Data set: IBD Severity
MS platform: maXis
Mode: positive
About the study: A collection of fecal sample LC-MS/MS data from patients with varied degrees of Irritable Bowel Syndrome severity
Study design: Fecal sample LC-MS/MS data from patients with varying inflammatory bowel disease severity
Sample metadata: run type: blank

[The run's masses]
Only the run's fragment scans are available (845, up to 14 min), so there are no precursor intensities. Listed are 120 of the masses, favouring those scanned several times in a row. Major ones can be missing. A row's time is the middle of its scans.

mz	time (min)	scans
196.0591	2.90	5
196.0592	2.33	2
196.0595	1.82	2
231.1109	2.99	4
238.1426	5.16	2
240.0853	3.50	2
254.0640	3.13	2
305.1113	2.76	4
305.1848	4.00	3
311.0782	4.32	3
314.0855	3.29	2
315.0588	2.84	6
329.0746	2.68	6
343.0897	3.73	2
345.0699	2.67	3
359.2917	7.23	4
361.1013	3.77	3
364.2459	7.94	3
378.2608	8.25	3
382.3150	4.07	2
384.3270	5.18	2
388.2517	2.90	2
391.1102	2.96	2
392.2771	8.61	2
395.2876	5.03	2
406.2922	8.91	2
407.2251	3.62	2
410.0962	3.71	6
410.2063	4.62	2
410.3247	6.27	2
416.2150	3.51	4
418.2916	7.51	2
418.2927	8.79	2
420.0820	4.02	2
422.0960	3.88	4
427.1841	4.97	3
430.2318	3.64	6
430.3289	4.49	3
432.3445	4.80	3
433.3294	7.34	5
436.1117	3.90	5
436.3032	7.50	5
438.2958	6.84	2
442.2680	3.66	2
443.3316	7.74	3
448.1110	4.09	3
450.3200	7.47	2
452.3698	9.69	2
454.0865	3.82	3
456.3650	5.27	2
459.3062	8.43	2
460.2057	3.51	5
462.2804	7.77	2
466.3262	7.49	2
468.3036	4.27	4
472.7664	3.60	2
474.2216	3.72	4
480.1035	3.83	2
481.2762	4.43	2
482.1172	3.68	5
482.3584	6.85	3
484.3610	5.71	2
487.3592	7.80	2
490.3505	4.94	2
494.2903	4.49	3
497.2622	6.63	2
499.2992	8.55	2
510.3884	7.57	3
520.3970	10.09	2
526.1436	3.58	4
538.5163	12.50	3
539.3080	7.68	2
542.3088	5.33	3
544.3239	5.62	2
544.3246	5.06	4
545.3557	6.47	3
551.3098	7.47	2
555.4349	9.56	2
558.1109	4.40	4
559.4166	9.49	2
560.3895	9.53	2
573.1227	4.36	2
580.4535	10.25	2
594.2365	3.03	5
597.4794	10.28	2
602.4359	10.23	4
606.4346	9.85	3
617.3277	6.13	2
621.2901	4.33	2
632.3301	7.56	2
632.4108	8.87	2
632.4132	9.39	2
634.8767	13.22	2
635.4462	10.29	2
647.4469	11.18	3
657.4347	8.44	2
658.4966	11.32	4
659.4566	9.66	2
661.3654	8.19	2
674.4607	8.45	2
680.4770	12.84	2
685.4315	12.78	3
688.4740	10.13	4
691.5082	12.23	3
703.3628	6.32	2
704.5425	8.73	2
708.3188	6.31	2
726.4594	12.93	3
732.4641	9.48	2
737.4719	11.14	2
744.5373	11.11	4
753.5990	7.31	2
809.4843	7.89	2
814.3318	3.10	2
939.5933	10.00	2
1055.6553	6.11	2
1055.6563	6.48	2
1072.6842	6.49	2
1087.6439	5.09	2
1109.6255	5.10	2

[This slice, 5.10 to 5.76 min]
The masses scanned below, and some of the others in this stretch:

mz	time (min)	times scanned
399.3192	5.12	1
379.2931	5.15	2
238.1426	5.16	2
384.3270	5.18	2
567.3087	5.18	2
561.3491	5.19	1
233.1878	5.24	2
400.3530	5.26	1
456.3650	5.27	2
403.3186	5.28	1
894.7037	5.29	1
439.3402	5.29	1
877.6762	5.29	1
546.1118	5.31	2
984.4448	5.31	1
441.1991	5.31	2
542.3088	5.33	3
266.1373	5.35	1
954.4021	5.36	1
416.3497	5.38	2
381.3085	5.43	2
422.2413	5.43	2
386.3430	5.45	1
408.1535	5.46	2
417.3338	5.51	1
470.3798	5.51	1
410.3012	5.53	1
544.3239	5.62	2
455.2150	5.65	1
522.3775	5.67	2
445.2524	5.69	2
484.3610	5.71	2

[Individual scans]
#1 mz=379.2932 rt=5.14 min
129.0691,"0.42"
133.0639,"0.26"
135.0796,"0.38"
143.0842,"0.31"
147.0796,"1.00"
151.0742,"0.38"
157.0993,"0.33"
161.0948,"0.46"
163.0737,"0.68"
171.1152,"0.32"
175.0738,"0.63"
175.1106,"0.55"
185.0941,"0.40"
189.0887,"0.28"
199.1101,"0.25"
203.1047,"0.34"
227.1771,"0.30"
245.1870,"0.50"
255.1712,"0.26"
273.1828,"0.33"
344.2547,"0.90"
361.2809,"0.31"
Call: Mass differences fit H2O to 361.2809, H2O + NH3 to 344.2547. Best ion formula, uncertain: C22H39N2O3+. This scan alone may not settle the call. Confidence 0.56.

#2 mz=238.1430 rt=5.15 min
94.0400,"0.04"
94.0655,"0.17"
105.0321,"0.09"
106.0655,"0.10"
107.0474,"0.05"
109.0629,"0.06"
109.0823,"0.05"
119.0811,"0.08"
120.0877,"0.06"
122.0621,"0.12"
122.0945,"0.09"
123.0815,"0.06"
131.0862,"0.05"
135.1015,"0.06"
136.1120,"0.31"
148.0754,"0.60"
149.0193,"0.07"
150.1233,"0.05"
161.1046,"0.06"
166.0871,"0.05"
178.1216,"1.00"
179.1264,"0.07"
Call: Mass differences fit C2H4O2 to 178.1216. Likely formula C13H19NO3 ([M+H]+, ion C13H20NO3+). Confidence 0.84.

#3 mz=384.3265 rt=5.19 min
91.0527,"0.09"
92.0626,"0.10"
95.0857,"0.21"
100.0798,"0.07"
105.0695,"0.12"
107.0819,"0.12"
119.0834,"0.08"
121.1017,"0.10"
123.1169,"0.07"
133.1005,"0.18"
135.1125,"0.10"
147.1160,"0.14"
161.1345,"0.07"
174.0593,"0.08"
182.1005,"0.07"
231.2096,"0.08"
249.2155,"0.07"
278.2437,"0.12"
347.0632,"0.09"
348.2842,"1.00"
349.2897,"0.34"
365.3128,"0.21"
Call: Low-mass fragments fit 147.1160 C11H15+, 133.1005 C10H13+, 121.1017 C9H13+, 105.0695 C8H9+, 95.0857 C7H11+.

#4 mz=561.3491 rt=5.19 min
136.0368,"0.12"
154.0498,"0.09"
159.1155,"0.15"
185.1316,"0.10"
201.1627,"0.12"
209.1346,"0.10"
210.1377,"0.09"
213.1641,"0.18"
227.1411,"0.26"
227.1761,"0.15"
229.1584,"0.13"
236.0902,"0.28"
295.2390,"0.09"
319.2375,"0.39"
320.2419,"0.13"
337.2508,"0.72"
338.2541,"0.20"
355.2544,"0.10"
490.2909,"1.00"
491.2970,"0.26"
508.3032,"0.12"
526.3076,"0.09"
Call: Likely formula C31H45NO7 ([M+NH4]+, ion C31H49N2O7+). Confidence 0.92.
Ranked candidates for C31H45NO7 [M+NH4]+: 0.15 CC(CCC(=O)Nc1ccc(O)c(C(=O)O)c1)C1CCC2C3C(O)CC4CC(O)CCC4(C)C3CC(O)C12C (in silico); 0.85 not listed

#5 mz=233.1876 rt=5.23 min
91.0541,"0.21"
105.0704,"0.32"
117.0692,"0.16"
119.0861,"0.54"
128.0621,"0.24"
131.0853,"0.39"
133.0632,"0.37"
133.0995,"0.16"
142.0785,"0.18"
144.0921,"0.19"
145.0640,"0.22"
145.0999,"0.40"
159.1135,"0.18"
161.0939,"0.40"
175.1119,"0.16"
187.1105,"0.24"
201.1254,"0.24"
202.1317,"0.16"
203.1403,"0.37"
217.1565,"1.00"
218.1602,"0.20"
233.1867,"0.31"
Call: Best ion formula, uncertain: C16H25O+. Confidence 0.79.

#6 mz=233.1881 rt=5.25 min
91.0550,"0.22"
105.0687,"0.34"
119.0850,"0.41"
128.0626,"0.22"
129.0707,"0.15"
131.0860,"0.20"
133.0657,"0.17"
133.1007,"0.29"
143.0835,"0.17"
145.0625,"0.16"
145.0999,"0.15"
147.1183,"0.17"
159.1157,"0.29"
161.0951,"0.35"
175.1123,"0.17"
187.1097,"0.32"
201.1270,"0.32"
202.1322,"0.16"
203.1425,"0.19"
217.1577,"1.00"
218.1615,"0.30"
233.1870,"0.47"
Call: Best ion formula, uncertain: C16H25O+. Confidence 0.87.

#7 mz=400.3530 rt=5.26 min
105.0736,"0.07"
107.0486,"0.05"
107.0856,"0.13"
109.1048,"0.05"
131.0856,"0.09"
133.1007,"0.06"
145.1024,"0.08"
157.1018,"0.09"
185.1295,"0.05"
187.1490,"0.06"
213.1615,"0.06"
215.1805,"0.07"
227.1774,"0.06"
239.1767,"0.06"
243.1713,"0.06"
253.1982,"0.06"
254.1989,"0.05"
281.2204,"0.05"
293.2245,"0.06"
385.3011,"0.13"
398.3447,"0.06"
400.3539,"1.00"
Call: Low-mass fragments fit 133.1007 C10H13+, 131.0856 C10H11+, 107.0856 C8H11+.

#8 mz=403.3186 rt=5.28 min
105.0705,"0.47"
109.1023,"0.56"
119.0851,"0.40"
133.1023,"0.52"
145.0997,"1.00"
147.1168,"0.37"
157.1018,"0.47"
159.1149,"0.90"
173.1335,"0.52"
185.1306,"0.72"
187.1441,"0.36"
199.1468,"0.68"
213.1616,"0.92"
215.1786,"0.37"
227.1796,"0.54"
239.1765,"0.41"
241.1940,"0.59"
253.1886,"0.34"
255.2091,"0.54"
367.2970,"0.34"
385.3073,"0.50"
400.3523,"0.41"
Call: Ion formula C26H43O3+; adduct and structure open. Confidence 1.00.

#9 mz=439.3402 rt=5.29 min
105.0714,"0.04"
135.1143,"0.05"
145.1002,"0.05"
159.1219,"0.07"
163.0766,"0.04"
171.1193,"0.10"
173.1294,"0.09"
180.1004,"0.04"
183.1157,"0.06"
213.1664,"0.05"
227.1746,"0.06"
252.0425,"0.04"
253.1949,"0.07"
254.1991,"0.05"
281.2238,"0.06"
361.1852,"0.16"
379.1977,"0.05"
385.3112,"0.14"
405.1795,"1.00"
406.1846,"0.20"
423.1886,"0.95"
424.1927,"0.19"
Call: Mass differences fit 3 H2O to 385.3112. Ion formula C26H47O5+; adduct and structure open. Another ion of the same compound would help confirm this. Some main peaks are unassigned, so the spectrum may be mixed.

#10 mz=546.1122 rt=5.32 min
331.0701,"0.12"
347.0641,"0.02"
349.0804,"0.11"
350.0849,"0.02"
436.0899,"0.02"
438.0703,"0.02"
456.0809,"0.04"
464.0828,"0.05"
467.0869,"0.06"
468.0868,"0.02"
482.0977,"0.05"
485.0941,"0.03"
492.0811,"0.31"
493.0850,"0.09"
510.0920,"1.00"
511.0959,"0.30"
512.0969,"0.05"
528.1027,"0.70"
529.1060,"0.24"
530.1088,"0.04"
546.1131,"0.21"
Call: Mass differences fit H2O to 528.1027, 2 H2O to 510.0920, 3 H2O to 492.0811. Likely formula C27H19N3O10 ([M+H]+, ion C27H20N3O10+). Confidence 0.88.
Ranked candidates for C27H19N3O10 [M+H]+: 0.17 O=C(O)c1cc(N=C2C=C(Nc3ccc(O)c(C(=O)O)c3)C(=Nc3ccc(O)c(C(=O)O)c3)C=C2O)ccc1O; 0.83 not listed

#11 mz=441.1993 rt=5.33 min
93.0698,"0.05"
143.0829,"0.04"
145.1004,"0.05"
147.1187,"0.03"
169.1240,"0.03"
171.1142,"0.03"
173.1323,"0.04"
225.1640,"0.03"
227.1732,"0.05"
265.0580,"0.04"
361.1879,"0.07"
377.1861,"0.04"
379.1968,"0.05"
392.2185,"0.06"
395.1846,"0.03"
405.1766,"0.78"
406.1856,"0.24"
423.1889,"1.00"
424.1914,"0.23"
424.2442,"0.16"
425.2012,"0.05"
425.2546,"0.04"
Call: Mass differences fit H2O to 423.1889, 2 H2O to 405.1766. Likely formula C24H28N2O6 ([M+H]+, ion C24H29N2O6+). Confidence 0.73.

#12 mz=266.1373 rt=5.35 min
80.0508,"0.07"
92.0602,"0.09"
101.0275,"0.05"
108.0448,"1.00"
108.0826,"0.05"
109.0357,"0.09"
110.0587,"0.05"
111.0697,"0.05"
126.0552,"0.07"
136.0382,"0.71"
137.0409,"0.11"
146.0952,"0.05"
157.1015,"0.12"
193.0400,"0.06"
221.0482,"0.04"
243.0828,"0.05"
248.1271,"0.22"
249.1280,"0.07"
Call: Ion formula C14H20NO4+; adduct and structure open. Confidence 1.00.

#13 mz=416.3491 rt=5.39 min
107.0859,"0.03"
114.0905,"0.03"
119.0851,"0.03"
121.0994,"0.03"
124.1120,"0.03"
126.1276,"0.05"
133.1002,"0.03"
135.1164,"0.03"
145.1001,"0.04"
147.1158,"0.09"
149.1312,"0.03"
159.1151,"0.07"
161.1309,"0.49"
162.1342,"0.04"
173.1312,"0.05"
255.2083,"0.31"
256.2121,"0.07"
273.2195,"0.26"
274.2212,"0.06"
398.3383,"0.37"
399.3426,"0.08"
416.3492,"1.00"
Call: [M+H]+ of C27H45NO2. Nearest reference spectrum Tomatidine, CC1CCC2(NC1)OC1CC3C4CCC5CC(O)CCC5(C)C4CCC3(C)C1C2C; the fit is partial, so an isomer is as likely.

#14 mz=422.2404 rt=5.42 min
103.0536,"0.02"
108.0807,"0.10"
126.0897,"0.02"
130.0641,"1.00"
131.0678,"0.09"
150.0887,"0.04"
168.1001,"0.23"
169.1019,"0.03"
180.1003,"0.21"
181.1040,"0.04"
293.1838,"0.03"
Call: Likely formula C25H31N3O3 ([M+H]+, ion C25H32N3O3+). Confidence 0.90.

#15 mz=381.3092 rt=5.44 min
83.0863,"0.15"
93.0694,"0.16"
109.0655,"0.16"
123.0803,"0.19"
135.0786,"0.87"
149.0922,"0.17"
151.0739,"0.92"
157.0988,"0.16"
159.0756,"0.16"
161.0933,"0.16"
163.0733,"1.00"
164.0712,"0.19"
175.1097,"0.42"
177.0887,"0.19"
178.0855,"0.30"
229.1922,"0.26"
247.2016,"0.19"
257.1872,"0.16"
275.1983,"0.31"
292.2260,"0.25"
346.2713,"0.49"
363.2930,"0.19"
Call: Mass differences fit H2O + NH3 to 346.2713. Best ion formula, uncertain: C22H41N2O3+. Confidence 0.55.

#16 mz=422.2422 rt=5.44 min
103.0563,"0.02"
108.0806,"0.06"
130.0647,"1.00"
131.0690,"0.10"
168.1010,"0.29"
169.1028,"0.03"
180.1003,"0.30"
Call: Likely formula C25H31N3O3 ([M+H]+, ion C25H32N3O3+). Confidence 0.90.

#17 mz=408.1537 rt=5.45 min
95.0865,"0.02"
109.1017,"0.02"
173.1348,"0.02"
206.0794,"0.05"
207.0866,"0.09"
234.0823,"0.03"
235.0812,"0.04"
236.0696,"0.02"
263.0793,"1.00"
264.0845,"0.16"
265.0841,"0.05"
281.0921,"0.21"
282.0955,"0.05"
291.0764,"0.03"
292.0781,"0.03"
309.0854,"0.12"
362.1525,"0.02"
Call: Likely formula C22H21N3O5 ([M+H]+, ion C22H22N3O5+). Confidence 0.89.
Ranked candidates for C22H21N3O5 [M+H]+: 0.23 CC(C)C(NC(=O)c1cc2c([nH]c3ccccc32)c(-c2ccc(CO)o2)n1)C(=O)O (in silico); 0.77 not listed

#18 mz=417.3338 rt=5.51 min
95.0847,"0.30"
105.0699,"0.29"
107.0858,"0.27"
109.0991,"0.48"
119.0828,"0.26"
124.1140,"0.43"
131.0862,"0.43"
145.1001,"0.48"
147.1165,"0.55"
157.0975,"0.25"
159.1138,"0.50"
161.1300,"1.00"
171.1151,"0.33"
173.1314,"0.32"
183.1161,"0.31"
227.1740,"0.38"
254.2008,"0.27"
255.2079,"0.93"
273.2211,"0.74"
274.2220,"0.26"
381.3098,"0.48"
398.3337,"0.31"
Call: Ion formula C27H45O3+; adduct and structure open. Confidence 1.00.
Ranked candidates: 0.24 CC1=C(CCC(C)CO)OC2CC3C4CCC5CC(O)CCC5(C)C4CCC3(C)C12 as [M+H]+; 0.06 CC1C(CCC(C)(O)CO)OC2CC3C4CCC5CC(O)CCC5(C)C4CCC3(C)C21 as [M+H-H2O]+; 0.04 CC1COC2(CC3C(CC4C5CCC6CC(O)CCC6(C)C5CCC34C)O2)C(C)C1 as [M+H]+; 0.66 not listed

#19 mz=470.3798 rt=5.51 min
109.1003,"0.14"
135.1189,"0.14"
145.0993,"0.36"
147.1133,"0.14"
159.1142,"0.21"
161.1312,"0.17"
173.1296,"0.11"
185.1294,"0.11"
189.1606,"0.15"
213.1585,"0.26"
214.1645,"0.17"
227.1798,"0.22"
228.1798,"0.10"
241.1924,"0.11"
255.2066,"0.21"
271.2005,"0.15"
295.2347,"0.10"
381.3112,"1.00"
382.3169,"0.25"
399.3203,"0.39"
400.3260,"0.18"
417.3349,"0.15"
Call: [M+NH4]+ of C27H48O5; a weak lead is 5beta-Bufol, CC(CCCC(C)(O)CO)C1CCC2C3C(O)CC4CC(O)CCC4(C)C3CC(O)C12C or something close to it. Confidence 0.58.
Ranked candidates for C27H48O5 [M+NH4]+: 0.21 5beta-Bufol, CC(CCCC(C)(O)CO)C1CCC2C3C(O)CC4CC(O)CCC4(C)C3CC(O)C12C; 0.13 5b-Cholestane-3a,7a,12a,23R,25-pentol, CC(CC(O)CC(C)(C)O)C1CCC2C3C(O)CC4CC(O)CCC4(C)C3CC(O)C12C; 0.04 Latimerol, CC(CCCC(CO)CO)C1CCC2C3C(O)CC4CC(O)CCC4(C)C3CC(O)C12C; 0.03 5beta-cholestane-3alpha,7alpha,12alpha,24,26-pentol, CC(CO)C(O)CCC(C)C1CCC2C3C(O)CC4CC(O)CCC4(C)C3CC(O)C12C; 0.59 not listed

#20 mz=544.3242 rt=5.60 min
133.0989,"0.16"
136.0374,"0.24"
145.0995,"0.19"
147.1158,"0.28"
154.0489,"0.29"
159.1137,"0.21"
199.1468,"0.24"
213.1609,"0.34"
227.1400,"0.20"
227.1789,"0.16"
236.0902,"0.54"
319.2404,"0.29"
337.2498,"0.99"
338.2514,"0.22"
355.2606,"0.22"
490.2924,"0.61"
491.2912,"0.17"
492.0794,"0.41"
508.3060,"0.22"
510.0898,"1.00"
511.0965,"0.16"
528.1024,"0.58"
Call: Mass differences fit 2 H2O to 508.3060, 3 H2O to 490.2924.

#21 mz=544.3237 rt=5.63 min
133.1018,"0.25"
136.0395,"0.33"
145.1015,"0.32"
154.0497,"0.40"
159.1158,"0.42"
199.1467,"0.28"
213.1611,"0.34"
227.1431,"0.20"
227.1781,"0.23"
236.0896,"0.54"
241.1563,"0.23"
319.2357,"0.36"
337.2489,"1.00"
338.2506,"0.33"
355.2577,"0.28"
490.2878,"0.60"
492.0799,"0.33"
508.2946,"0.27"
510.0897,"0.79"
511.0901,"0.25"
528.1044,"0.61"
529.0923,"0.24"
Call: Low-mass fragments fit 145.1015 C11H13+.

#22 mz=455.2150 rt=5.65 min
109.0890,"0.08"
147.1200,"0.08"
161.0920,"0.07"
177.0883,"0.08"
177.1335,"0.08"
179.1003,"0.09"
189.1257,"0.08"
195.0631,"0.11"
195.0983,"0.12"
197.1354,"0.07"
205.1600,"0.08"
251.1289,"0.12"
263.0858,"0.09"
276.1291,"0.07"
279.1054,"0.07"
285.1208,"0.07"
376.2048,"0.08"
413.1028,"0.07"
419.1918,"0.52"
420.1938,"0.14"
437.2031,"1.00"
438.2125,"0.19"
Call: Mass differences fit H2O to 437.2031, 2 H2O to 419.1918. Best ion formula, uncertain: C25H31N2O6+. Confidence 0.55.
Ranked candidates for C25H30N2O6 [M+H]+: 0.43 beta-Funaltrexamine, COC(=O)C=CC(=O)NC1CCC2(O)C3Cc4ccc(O)c5c4C2(CCN3CC2CC2)C1O5; 0.57 not listed

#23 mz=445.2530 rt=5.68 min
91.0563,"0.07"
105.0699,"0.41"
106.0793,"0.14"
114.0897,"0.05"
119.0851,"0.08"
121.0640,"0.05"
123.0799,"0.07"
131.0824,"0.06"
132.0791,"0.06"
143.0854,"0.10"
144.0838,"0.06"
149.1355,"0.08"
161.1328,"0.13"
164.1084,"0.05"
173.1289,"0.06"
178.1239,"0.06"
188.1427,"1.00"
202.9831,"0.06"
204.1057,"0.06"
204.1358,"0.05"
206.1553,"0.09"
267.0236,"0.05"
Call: Low-mass fragments fit 161.1328 C12H17+, 143.0854 C11H11+, 119.0851 C9H11+, 105.0699 C8H9+.

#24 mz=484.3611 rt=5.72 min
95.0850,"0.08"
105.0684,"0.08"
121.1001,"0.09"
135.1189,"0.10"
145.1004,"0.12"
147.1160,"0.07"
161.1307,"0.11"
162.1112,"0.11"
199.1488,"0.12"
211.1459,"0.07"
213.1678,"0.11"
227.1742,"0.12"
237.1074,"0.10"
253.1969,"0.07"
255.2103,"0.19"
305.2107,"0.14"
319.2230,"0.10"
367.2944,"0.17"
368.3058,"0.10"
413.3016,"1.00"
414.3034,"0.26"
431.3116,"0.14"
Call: Likely formula C27H46O6 ([M+NH4]+, ion C27H50NO6+). Confidence 0.77.
Ranked candidates for C27H46O6 [M+NH4]+: 0.07 CC(CCC(O)C(C)C(=O)O)C1CCC2C3C(O)CC4CC(O)CCC4(C)C3CC(O)C12C; 0.05 CC(CC(O)CC(C)C1CCC2C3C(O)CC4CC(O)CCC4(C)C3CC(O)C12C)C(=O)O; 0.04 CCC1C(O)C2C(CC(O)C3(C)C(C(C)CC(CO)C(=O)O)CCC23)C2(C)CCC(O)CC12; 0.04 CC(CCCC(CO)C(=O)O)C1CCC2C3C(O)CC4CC(O)CCC4(C)C3CC(O)C12C; 0.04 COCCOC(=O)CCC(C)C1CCC2C3C(O)CC4CC(O)CCC4(C)C3CC(O)C12C; 0.76 not listed

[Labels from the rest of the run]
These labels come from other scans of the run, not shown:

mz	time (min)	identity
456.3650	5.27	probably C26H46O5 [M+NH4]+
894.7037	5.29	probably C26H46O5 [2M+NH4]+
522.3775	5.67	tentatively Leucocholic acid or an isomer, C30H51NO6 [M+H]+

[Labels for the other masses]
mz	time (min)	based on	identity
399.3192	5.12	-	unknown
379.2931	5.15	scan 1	tentatively C22H39N2O3+
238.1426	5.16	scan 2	probably C13H19NO3 [M+H]+
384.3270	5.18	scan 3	unknown
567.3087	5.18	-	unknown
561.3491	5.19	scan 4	probably C31H45NO7 [M+NH4]+
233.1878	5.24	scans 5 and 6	tentatively C16H25O+
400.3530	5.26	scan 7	unknown
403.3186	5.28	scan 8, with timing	probably [M+H-2H2O]+ of the molecule that gives 456.3650 (C26H46O5)
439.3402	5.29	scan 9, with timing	probably [M+H]+ of the molecule that gives 894.7037 (C26H46O5)
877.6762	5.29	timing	probably [2M+H]+ of the molecule that gives 456.3650 (C26H46O5)
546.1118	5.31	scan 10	probably C27H19N3O10 [M+H]+
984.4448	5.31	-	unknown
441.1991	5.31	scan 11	probably C24H28N2O6 [M+H]+
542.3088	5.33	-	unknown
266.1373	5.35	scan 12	C14H20NO4+
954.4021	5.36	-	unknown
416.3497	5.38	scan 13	tentatively Tomatidine or an isomer, C27H45NO2 [M+H]+
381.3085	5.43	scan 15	tentatively C22H41N2O3+
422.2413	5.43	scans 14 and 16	probably C25H31N3O3 [M+H]+
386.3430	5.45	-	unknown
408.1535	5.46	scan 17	probably C22H21N3O5 [M+H]+
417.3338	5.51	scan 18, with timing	probably [M+H-2H2O]+ of the molecule that gives 470.3798 (tentatively 5beta-Bufol or an isomer)
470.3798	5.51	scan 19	tentatively 5beta-Bufol or an isomer, C27H48O5 [M+NH4]+
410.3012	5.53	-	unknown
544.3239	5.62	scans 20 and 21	unknown
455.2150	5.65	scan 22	tentatively C25H31N2O6+
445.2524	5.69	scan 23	unknown
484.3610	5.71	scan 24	probably C27H46O6 [M+NH4]+

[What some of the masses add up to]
- At 5.27 min, 3 masses probably come from one molecule, C26H46O5: 456.3650 [M+NH4]+, 403.3186 [M+H-2H2O]+ and 877.6762 [2M+H]+.
- At 5.29 min, 2 masses probably come from one molecule, C26H46O5: 894.7037 [2M+NH4]+ and 439.3402 [M+H]+.
- At 5.51 min, 2 masses probably come from one molecule, tentatively 5beta-Bufol or an isomer (C27H48O5): 470.3798 [M+NH4]+ and 417.3338 [M+H-2H2O]+.